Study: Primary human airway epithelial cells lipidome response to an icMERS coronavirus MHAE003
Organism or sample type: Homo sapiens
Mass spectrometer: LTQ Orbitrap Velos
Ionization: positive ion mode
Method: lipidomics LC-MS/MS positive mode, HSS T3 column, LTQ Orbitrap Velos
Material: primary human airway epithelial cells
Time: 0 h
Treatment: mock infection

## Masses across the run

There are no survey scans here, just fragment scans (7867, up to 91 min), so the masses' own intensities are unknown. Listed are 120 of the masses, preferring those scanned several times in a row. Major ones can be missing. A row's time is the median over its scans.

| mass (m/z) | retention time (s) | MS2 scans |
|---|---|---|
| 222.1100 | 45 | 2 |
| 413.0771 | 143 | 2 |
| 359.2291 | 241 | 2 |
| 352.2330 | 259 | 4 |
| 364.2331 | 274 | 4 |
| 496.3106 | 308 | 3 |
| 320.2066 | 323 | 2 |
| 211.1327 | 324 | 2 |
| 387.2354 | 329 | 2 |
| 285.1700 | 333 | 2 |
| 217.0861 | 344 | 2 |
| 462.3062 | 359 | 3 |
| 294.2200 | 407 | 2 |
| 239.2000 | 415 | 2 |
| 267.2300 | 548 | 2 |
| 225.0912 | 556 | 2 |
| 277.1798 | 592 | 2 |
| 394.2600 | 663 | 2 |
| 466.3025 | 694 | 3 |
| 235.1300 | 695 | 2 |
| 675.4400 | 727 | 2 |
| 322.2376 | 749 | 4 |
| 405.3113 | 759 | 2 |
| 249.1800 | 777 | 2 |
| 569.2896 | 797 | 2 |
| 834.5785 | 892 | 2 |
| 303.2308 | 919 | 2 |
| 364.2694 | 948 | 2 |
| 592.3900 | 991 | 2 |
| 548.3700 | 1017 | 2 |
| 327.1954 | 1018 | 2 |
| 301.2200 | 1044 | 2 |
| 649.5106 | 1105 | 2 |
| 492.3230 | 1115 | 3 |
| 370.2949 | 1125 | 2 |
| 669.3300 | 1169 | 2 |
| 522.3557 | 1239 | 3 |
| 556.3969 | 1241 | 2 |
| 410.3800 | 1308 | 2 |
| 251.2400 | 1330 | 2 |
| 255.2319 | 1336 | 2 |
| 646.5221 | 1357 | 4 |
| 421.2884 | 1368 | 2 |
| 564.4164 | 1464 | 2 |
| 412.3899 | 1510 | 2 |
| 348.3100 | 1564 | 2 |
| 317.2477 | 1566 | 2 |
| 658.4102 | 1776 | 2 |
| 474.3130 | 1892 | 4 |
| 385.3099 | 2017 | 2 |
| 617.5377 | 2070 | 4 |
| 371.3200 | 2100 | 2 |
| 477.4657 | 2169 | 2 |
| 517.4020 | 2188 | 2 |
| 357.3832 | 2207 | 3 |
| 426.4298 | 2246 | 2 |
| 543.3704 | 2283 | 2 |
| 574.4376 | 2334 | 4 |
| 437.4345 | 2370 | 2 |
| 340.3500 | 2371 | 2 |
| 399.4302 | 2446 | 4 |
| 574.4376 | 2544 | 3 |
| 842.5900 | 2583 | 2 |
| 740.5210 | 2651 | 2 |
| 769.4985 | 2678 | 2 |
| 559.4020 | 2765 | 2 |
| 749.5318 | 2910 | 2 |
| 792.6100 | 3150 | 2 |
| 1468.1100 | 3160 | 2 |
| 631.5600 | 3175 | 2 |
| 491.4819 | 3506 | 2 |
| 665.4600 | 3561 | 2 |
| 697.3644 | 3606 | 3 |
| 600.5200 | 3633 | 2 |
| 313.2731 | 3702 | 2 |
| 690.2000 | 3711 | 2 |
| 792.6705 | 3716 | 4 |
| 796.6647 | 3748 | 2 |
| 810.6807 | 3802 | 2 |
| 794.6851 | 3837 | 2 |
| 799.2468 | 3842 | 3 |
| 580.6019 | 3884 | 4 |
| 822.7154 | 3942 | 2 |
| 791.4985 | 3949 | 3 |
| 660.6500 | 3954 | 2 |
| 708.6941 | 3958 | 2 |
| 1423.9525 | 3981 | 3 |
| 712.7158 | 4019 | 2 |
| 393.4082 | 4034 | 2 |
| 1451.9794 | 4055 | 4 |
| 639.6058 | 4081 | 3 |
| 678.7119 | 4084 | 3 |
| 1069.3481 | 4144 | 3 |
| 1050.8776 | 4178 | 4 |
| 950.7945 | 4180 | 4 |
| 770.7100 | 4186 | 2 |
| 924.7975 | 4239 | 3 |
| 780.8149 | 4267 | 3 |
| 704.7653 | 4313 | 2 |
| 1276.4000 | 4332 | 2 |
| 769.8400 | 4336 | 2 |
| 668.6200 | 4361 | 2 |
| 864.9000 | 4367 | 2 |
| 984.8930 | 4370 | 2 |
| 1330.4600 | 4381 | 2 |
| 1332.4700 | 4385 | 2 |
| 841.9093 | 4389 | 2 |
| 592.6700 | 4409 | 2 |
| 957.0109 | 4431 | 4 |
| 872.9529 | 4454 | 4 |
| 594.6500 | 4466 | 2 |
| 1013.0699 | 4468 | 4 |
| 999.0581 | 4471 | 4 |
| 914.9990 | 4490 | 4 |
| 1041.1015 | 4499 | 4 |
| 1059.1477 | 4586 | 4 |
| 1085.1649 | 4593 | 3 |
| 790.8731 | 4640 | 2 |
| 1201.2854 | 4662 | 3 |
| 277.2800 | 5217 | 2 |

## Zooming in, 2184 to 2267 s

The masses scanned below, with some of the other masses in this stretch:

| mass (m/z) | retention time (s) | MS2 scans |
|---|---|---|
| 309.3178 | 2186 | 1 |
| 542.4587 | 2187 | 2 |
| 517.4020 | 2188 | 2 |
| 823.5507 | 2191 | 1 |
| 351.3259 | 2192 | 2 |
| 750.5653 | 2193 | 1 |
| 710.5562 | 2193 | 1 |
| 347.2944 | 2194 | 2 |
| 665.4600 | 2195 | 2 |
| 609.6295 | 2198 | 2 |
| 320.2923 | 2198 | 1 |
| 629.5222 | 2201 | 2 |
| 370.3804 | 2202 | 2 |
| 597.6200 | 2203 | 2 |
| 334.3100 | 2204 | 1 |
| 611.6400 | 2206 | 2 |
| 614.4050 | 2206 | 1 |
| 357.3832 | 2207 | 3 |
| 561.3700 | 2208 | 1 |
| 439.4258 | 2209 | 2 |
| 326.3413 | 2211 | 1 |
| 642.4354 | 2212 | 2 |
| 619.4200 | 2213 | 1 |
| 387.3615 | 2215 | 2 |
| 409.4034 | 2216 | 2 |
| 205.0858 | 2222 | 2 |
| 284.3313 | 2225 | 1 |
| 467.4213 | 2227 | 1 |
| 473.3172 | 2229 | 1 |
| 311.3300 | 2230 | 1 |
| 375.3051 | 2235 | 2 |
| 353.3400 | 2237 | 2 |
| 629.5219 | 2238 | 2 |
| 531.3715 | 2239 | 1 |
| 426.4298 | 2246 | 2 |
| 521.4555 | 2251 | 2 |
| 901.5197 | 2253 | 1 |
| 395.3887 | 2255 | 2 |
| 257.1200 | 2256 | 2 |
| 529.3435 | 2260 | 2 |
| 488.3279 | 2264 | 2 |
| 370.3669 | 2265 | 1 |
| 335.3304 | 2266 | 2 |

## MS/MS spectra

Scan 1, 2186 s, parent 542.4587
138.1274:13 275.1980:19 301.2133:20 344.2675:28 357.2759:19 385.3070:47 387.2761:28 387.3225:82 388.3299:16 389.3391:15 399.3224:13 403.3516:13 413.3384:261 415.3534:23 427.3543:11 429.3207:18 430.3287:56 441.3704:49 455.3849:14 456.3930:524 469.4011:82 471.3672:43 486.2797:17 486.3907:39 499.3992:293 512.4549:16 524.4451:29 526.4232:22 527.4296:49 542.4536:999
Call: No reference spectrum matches. Tentative formulas, best first: C35H60NO3+, score 0.65. If right, neutral C35H59NO3, [M+H]+. If C35H60NO3+: peaks explained: 526.4232 C34H56NO3+, 524.4451 C35H58NO2+, 486.3907 C31H52NO3+, 469.4011 C32H53O2+, 441.3704 C30H49O2+, 430.3287 C27H44NO3+, 413.3384 C28H45O2+.

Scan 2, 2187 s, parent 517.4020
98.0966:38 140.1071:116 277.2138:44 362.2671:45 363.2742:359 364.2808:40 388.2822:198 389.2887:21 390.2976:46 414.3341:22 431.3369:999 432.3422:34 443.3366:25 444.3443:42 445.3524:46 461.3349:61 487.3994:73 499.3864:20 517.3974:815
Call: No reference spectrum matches. Tentative formulas, best first: C31H53N2O4+, score 0.09.

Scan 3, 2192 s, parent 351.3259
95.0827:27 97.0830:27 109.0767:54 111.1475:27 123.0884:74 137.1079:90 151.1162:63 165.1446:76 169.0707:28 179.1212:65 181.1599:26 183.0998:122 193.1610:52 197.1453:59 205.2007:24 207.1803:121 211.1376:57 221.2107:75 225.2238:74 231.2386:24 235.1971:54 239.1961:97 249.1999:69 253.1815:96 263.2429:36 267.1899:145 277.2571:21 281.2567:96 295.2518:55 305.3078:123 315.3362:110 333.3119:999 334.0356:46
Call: The ion is C23H43O2+. A better scan would help confirm this.

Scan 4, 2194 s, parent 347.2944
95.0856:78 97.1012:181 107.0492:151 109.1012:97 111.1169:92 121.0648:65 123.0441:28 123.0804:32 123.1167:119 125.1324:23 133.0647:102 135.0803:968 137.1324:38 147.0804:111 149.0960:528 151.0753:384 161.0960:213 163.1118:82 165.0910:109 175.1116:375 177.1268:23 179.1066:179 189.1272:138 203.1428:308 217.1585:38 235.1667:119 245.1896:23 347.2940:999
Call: The ion is C23H39O2+. Estimated probability 0.93.
Peak formulas, by exact mass:
  95.0856 = C7H11+
  97.1012 = C7H13+
  107.0492 = C7H7O+
  109.1012 = C8H13+
  111.1169 = C8H15+
  121.0648 = C8H9O+
  123.1167 = C9H15+
  133.0647 = C9H9O+
  135.0803 = C9H11O+
  147.0804 = C10H11O+
  149.0960 = C10H13O+ loss of C13H26O
  151.0753 = C9H11O2+ loss of C14H28
  161.0960 = C11H13O+ loss of C12H26O
  163.1118 = C11H15O+ loss of C12H24O
  165.0910 = C10H13O2+ loss of C13H26
  175.1116 = C12H15O+ loss of C11H24O
  179.1066 = C11H15O2+ loss of C12H24
  189.1272 = C13H17O+ loss of C10H22O
  203.1428 = C14H19O+ loss of C9H20O
  347.2940 = C23H39O2+ (precursor)

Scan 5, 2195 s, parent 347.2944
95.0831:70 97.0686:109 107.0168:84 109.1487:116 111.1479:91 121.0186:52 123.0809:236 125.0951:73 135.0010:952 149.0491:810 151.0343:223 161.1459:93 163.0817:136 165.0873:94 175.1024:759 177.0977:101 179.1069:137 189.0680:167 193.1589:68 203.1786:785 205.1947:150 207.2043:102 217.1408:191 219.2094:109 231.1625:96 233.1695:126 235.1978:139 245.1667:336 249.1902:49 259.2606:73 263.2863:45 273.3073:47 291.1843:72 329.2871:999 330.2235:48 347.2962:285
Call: Best ion formula, uncertain: C23H39O2+. Much of the strong signal is not assigned to this ion.

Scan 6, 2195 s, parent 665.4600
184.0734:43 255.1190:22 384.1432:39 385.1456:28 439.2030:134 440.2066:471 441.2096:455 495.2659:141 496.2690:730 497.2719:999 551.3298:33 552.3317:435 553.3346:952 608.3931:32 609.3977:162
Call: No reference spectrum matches. Tentative formulas, best first: C38H65O9+, score 0.18. Neutral losses: C4H8 to 609.3977.

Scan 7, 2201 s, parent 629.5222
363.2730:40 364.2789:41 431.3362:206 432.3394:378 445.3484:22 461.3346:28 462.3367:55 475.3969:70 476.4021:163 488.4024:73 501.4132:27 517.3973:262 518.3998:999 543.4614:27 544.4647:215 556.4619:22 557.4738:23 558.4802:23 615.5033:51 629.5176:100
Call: Likely inorganic or metal-containing ion. A better scan would help confirm this. Estimated probability 0.78.

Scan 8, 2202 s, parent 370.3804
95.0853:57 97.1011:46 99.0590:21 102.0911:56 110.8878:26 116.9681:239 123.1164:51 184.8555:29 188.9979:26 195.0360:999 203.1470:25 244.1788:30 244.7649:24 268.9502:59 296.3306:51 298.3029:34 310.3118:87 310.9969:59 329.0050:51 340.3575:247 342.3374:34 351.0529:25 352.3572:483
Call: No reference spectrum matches. No confident formula. By mass alone: 123.1164 C9H15+, 95.0853 C7H11+.

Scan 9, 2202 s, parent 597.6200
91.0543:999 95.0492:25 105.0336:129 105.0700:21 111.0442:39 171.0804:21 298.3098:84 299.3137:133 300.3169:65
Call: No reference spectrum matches. Tentative formulas, best first: C39H81O3+, score 0.30. By mass alone: 91.0543 C7H7+.

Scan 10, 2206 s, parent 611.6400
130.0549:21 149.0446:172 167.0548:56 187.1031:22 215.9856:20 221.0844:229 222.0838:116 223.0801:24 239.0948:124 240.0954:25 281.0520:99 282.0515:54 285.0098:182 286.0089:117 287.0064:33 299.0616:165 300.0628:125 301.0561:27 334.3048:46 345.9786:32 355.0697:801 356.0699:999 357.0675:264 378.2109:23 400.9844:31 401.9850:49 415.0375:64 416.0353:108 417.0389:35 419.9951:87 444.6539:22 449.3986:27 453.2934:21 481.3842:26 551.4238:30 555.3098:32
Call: Likely siloxane background ion. Estimated probability 0.95.

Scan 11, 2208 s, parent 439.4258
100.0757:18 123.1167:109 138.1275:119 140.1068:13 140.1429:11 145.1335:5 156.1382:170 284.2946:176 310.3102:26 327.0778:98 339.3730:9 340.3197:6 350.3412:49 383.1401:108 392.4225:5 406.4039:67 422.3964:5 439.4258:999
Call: [M+H]+ of C27H54N2O2; a weak lead is CCCCCCCCCCCCCCCCCC(=O)NC1CC(C)(C)N(O)C(C)(C)C1 or something close to it. Estimated probability 0.63. Likely class: Fatty Acyls.
Peak formulas, by exact mass:
  100.0757 = C5H10NO+
  123.1167 = C9H15+
  138.1275 = C9H16N+
  140.1068 = C8H14NO+
  140.1429 = C9H18N+
  156.1382 = C9H18NO+
  284.2946 = C18H38NO+ loss of C9H17NO
  310.3102 = C20H40NO+ loss of C7H15NO
  339.3730 = C22H47N2+ loss of C5H8O2
  350.3412 = C23H44NO+ loss of C4H11NO
  439.4258 = C27H55N2O2+ (precursor)

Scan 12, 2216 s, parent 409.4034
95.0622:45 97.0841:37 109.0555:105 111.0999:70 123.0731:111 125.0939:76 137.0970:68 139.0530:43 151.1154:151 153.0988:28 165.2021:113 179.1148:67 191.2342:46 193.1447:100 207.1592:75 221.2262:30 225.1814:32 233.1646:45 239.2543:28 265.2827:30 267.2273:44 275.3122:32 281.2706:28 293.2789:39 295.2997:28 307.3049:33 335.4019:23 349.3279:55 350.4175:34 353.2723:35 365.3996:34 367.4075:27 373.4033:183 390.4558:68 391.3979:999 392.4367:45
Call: The ion is C27H53O2+. A better scan would help confirm this.

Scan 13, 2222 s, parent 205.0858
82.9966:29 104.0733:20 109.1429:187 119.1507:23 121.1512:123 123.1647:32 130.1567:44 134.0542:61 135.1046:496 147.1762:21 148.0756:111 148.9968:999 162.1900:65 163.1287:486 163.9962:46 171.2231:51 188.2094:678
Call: Best ion formula, uncertain: C12H13O3+. A better scan would help confirm this. Much of the strong signal is not assigned to this ion.

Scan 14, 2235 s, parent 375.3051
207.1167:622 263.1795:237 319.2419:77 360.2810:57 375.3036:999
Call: Best ion formula, uncertain: C28H39+. Estimated probability 0.75.
Peak formulas, by exact mass:
  207.1167 = C16H15+ loss of C12H24
  263.1795 = C20H23+ loss of C8H16
  319.2419 = C24H31+ loss of C4H8
  375.3036 = C28H39+ (precursor)

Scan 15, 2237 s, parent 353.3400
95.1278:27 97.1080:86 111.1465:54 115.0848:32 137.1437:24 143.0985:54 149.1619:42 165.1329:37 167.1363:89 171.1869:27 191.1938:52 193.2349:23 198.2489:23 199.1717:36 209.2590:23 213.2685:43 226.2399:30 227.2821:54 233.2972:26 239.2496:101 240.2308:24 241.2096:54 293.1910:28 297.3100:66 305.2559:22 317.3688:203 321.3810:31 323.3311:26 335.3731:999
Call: The ion is C23H45O2+. A better scan would help confirm this. Much of the strong signal is not assigned to this ion.

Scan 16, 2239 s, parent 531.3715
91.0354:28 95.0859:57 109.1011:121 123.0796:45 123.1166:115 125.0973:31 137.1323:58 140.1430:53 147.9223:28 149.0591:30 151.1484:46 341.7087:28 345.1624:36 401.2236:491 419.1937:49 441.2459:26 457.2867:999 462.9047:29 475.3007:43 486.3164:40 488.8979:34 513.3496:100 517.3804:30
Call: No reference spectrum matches. No confident formula. By mass alone: 140.1430 C9H18N+, 137.1323 C10H17+, 123.1166 C9H15+, 109.1011 C8H13+, 95.0859 C7H11+.

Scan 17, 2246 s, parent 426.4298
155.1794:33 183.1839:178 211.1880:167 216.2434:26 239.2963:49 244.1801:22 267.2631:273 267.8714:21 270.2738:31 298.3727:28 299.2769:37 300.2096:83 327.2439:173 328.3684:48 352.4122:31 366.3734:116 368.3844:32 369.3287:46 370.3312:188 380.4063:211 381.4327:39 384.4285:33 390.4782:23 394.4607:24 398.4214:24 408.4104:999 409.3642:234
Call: The ion is C27H56NO2+. A better scan would help confirm this. Much of the strong signal is not assigned to this ion.

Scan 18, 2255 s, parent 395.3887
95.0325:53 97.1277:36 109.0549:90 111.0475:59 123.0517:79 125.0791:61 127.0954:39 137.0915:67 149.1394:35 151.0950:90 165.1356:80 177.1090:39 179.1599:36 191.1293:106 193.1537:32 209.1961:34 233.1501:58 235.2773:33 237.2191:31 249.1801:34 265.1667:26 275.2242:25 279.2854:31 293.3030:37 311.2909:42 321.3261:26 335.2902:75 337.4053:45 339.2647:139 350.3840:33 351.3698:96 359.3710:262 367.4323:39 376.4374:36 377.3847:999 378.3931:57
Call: Best ion formula, uncertain: C26H51O2+. Much of the strong signal is not assigned to this ion.

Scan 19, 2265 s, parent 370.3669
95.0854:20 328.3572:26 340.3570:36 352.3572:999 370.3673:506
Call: Ion C23H48NO2+, likely [M+H]+ of C23H47NO2; structure open. Estimated probability 0.91.
Peak formulas, by exact mass:
  352.3572 = C23H46NO+ loss of H2O
  370.3673 = C23H48NO2+ (precursor)

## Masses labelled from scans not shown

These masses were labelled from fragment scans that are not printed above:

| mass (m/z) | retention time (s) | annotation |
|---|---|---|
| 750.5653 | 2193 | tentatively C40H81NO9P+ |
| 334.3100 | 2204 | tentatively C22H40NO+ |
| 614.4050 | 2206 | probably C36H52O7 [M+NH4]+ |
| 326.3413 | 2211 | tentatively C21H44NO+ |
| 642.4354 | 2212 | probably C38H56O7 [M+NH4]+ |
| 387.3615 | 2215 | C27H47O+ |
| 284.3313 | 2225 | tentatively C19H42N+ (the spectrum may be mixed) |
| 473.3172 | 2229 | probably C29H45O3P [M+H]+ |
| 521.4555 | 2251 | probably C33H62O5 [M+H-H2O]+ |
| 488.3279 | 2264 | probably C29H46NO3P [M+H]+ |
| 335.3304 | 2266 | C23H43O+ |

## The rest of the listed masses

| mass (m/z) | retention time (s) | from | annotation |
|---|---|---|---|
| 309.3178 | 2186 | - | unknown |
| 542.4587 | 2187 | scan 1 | unknown |
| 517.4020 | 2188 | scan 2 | unknown |
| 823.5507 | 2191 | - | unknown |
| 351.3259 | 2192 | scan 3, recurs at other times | probably C23H43O2+ (perhaps background, or a peak's tail) |
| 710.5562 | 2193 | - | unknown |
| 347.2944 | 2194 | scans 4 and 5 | C23H39O2+ |
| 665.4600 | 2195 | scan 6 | unknown |
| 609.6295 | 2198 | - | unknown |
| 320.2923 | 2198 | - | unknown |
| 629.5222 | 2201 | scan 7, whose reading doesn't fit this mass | unknown |
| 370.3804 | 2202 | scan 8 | unknown |
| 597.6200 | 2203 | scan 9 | unknown |
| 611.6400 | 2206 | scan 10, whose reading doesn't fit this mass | unknown |
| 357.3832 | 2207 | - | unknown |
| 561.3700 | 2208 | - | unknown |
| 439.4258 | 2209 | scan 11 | tentatively CCCCCCCCCCCCCCCCCC(=O)NC1CC(C)(C)N(O)C(C)(C)C1 or an isomer, C27H54N2O2 [M+H]+, usually a lab contaminant |
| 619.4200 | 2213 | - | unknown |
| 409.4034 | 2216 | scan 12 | probably C27H53O2+ |
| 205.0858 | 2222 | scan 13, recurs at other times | tentatively C12H13O3+ (the spectrum may be mixed) (perhaps background, or a peak's tail) |
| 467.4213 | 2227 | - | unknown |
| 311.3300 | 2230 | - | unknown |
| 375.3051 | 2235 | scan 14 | tentatively C28H39+ |
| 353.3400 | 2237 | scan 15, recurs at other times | probably C23H45O2+ (the spectrum may be mixed) (perhaps background, or a peak's tail) |
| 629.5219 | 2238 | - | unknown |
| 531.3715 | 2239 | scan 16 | unknown |
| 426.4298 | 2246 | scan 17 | probably C27H56NO2+ (the spectrum may be mixed) |
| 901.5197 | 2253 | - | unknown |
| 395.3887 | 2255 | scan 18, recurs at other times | tentatively C26H51O2+ (the spectrum may be mixed) (perhaps background, or a peak's tail) |
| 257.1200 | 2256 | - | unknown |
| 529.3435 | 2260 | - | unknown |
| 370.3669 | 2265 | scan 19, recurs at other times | probably C23H47NO2 [M+H]+ (perhaps background, or a peak's tail) |